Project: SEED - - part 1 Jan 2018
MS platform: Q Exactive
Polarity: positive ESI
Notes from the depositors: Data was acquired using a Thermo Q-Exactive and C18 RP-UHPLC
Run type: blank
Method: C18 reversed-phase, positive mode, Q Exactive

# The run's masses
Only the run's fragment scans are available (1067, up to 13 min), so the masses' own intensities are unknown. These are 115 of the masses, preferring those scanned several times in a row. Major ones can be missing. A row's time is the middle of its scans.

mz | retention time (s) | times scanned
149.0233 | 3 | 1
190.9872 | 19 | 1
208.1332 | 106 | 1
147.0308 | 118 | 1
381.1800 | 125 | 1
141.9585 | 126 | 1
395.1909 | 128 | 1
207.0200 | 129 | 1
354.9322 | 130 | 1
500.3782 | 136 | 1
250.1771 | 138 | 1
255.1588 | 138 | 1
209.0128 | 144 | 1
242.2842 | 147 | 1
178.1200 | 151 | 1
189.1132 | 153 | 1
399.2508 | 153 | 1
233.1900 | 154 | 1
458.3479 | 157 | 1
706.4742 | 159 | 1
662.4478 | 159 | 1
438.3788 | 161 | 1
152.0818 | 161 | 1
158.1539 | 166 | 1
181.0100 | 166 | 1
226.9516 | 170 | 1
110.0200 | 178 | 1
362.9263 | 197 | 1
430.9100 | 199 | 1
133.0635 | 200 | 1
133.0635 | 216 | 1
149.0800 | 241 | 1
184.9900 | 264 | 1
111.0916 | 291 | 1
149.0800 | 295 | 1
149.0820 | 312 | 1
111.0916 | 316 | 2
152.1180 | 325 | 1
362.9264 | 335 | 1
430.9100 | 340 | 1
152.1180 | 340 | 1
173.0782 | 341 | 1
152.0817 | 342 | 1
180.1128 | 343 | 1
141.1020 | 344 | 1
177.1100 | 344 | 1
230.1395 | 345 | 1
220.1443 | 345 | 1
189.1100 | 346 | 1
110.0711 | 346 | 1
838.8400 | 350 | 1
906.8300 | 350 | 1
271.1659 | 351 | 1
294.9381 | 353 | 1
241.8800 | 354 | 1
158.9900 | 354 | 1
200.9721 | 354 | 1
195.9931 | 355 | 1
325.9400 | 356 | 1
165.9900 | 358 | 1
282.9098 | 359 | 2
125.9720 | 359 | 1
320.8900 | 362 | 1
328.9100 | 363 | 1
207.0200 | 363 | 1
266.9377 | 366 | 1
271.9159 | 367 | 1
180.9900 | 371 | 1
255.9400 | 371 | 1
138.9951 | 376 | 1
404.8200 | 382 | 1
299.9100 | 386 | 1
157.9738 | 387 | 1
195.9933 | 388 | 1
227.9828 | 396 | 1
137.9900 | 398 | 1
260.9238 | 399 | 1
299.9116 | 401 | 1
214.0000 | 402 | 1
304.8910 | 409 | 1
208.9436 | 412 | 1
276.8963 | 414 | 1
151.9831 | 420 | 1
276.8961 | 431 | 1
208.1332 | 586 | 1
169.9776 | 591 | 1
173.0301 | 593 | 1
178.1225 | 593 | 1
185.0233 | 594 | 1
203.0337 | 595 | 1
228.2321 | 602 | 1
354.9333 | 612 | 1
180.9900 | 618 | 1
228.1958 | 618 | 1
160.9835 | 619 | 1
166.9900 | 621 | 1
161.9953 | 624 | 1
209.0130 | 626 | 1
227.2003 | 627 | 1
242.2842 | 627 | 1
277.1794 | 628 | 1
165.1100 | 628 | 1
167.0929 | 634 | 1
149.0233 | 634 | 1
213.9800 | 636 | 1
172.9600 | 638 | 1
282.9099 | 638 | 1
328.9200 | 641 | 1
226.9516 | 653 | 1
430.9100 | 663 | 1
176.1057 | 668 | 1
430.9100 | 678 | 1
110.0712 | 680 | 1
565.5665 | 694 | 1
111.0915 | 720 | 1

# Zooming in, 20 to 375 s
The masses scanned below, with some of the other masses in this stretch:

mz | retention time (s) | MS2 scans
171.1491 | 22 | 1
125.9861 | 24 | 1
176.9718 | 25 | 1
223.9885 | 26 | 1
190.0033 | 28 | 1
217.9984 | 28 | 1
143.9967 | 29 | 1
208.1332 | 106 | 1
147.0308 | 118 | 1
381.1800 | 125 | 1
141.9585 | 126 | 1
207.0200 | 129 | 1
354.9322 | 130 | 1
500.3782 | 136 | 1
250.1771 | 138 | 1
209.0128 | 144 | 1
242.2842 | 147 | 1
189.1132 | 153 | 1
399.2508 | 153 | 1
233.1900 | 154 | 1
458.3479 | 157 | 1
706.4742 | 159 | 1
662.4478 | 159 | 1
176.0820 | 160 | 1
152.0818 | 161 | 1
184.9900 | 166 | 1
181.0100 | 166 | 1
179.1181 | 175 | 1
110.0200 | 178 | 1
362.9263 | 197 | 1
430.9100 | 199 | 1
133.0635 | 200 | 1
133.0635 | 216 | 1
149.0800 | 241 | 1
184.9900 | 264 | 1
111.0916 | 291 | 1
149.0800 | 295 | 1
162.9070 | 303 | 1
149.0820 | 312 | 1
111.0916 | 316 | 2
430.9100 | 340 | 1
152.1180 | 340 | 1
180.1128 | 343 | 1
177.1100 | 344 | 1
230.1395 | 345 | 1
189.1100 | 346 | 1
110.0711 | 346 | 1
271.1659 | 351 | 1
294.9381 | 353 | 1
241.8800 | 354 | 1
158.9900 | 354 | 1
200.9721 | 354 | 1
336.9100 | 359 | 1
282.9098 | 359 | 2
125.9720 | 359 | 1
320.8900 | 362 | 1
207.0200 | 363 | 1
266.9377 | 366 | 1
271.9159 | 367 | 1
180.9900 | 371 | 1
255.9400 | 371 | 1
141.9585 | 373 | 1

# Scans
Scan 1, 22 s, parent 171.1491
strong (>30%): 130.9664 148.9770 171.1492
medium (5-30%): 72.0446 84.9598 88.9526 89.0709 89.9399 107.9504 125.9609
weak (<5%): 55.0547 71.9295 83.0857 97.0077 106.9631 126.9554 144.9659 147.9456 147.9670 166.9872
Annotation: Tentative composition C9H19N2O+. Some main peaks are unassigned, so the spectrum may be mixed.

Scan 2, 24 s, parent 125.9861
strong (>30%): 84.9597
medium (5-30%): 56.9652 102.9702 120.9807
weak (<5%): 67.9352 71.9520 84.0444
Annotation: Probably not a sample metabolite as such: calcium adduct ion, CaC3H4NO2+.

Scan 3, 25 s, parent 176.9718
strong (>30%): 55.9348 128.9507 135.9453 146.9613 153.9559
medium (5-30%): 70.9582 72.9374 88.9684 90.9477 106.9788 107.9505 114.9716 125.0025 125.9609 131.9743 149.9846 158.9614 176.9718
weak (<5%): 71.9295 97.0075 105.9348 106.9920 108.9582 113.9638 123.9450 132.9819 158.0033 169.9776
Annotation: Likely inorganic or metal-containing ion.

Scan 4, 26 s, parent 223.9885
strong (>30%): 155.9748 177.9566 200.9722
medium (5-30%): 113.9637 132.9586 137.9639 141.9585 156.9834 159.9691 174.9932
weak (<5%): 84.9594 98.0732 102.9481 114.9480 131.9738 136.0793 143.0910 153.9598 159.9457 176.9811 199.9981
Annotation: Likely inorganic or metal-containing ion.

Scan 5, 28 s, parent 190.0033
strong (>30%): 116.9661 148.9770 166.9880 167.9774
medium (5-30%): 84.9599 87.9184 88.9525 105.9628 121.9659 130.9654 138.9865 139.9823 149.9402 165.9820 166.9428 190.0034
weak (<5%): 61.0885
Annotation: Likely inorganic or metal-containing ion.

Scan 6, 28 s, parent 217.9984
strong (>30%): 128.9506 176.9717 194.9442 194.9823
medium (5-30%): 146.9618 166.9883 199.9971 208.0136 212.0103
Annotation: Likely inorganic or metal-containing ion.

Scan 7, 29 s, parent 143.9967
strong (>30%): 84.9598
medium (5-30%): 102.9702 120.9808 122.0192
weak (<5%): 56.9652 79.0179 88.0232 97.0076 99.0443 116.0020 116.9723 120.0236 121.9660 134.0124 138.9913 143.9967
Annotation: Likely inorganic or metal-containing ion.

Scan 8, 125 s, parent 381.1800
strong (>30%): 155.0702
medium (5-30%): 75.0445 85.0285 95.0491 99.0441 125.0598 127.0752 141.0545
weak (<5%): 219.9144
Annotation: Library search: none. Tentative formulas, best first: C18H31NaO5P+ 0.09.

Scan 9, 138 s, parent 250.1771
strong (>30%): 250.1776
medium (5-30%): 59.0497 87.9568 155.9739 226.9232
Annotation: The ion is C13H25NNaO2+. This ion alone may not settle the call.

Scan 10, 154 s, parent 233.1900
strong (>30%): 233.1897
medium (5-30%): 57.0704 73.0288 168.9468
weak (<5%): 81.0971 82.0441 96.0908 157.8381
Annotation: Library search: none. Formula: undetermined.

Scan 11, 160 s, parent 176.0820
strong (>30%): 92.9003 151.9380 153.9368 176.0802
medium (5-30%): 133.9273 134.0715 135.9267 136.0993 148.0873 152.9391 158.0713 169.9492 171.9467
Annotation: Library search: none. Formula: undetermined. Neutral losses: H2O to 158.0713, C2H2O to 134.0715.

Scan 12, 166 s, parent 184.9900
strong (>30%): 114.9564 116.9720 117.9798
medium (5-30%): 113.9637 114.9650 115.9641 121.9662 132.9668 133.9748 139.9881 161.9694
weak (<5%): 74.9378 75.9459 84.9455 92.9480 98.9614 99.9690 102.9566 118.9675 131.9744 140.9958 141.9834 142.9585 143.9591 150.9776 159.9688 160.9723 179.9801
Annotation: Likely inorganic or metal-containing ion.

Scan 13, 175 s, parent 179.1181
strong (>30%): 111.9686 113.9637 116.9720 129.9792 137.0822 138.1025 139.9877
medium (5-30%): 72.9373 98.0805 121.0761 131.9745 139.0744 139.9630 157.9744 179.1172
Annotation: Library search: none. Formula: undetermined.

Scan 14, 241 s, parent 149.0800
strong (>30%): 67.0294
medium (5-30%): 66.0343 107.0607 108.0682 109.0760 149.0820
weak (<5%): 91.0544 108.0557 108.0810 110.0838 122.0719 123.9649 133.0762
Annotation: Ion C7H9N4+, likely [M+H]+ of C7H8N4; structure open.
Annotated peaks:
  m/z 149.0820 C7H9N4+ precursor
  m/z 109.0760 C6H9N2+
  m/z 108.0682 C6H8N2+•
  m/z 107.0607 C6H7N2+
  m/z 67.0294 C3H3N2+
  m/z 66.0343 C4H4N+

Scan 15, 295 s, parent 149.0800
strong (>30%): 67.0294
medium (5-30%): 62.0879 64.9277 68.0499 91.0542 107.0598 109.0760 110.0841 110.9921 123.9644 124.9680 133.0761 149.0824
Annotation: Ion C7H9N4+, likely [M+H]+ of C7H8N4; structure open.
Annotated peaks:
  m/z 149.0824 C7H9N4+ precursor
  m/z 109.0760 C6H9N2+
  m/z 107.0598 C6H7N2+
  m/z 68.0499 C4H6N+
  m/z 67.0294 C3H3N2+

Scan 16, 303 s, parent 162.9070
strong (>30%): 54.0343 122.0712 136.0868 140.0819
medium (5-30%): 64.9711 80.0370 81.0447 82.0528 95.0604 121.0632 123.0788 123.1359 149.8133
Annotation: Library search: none. Formula: undetermined.

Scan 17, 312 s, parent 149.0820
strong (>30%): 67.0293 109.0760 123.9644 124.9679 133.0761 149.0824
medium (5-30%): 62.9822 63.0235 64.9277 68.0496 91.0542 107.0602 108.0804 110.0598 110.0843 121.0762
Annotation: The ion is C7H9N4+.

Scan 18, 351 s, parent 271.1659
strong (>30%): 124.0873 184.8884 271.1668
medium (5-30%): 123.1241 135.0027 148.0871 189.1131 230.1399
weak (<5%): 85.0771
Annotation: Tentative composition C14H19N6+.
Annotated peaks:
  m/z 271.1668 C14H19N6+ precursor
  m/z 230.1399 C12H16N5+
  m/z 189.1131 C10H13N4+
  m/z 148.0871 C8H10N3+
  m/z 124.0873 C6H10N3+

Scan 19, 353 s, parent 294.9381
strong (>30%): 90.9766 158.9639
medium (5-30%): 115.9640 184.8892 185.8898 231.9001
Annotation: Likely salt cluster ion.

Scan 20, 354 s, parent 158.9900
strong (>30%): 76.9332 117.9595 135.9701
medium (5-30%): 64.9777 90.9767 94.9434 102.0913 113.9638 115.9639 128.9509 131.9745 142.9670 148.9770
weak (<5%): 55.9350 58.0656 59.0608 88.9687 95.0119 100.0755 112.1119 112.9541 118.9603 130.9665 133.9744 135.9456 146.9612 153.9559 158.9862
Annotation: Likely inorganic or metal-containing ion.

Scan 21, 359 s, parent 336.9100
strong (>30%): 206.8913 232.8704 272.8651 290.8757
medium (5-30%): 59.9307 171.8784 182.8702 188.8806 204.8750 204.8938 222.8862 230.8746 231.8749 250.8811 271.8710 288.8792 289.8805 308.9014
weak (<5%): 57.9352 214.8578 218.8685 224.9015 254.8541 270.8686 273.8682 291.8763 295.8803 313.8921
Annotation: Likely inorganic or metal-containing ion.

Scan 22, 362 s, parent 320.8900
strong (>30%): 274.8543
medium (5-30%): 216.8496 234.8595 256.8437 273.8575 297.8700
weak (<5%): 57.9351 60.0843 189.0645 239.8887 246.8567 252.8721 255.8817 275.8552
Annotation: Likely inorganic or metal-containing ion.

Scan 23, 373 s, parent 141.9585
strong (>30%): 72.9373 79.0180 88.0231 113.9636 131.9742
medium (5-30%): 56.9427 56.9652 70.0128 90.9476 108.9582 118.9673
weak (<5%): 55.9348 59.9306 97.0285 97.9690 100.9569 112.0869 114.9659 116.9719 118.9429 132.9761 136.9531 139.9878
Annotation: Likely inorganic or metal-containing ion.

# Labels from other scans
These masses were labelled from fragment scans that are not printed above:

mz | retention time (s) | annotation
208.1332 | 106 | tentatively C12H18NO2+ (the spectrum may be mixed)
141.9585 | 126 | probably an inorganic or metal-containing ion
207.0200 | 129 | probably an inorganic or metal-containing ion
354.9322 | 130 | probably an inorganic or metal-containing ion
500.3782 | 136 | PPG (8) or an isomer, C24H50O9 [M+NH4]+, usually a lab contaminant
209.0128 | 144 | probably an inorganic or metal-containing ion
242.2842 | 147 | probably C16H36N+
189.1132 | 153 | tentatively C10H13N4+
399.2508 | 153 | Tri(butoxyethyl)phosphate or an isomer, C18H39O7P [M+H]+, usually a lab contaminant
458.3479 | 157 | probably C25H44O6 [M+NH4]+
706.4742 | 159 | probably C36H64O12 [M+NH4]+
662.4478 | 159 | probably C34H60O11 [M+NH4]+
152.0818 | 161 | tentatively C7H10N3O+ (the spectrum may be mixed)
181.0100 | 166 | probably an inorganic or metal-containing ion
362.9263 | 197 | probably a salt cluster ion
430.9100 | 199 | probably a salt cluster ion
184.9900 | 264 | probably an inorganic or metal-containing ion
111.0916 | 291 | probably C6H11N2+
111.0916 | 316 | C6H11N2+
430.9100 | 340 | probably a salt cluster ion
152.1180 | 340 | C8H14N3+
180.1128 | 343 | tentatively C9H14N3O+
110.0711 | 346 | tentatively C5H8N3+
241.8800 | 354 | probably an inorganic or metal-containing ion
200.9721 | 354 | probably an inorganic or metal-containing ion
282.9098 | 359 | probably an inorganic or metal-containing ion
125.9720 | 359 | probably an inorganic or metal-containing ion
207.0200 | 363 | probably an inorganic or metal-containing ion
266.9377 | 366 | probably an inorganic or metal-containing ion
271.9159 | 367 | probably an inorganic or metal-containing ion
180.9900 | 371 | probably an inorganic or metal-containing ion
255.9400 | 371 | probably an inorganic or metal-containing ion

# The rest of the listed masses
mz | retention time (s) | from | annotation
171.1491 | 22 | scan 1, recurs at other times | tentatively C9H19N2O+ (the spectrum may be mixed) (perhaps background, or a peak's tail)
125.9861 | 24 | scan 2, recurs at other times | probably a calcium adduct ion (perhaps background, or a peak's tail)
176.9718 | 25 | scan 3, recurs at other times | probably an inorganic or metal-containing ion (perhaps background, or a peak's tail)
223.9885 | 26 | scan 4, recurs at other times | probably an inorganic or metal-containing ion (perhaps background, or a peak's tail)
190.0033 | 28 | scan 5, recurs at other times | probably an inorganic or metal-containing ion (perhaps background, or a peak's tail)
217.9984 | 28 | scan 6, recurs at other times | probably an inorganic or metal-containing ion (perhaps background, or a peak's tail)
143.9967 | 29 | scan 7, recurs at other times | probably an inorganic or metal-containing ion (perhaps background, or a peak's tail)
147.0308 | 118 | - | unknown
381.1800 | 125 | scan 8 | unknown
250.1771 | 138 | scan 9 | probably C13H25NNaO2+
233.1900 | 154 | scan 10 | unknown
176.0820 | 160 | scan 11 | unknown
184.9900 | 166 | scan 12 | probably an inorganic or metal-containing ion
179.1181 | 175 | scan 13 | unknown
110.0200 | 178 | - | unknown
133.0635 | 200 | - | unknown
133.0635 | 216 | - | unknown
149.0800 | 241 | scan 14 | probably C7H8N4 [M+H]+
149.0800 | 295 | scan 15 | probably C7H8N4 [M+H]+
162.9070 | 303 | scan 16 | unknown
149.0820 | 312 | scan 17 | probably C7H9N4+
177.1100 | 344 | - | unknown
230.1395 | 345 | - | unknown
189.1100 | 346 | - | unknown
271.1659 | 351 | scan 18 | tentatively C14H19N6+
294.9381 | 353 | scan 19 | probably a salt cluster ion
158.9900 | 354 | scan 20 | probably an inorganic or metal-containing ion
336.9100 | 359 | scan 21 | probably an inorganic or metal-containing ion
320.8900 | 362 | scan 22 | probably an inorganic or metal-containing ion
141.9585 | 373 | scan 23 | probably an inorganic or metal-containing ion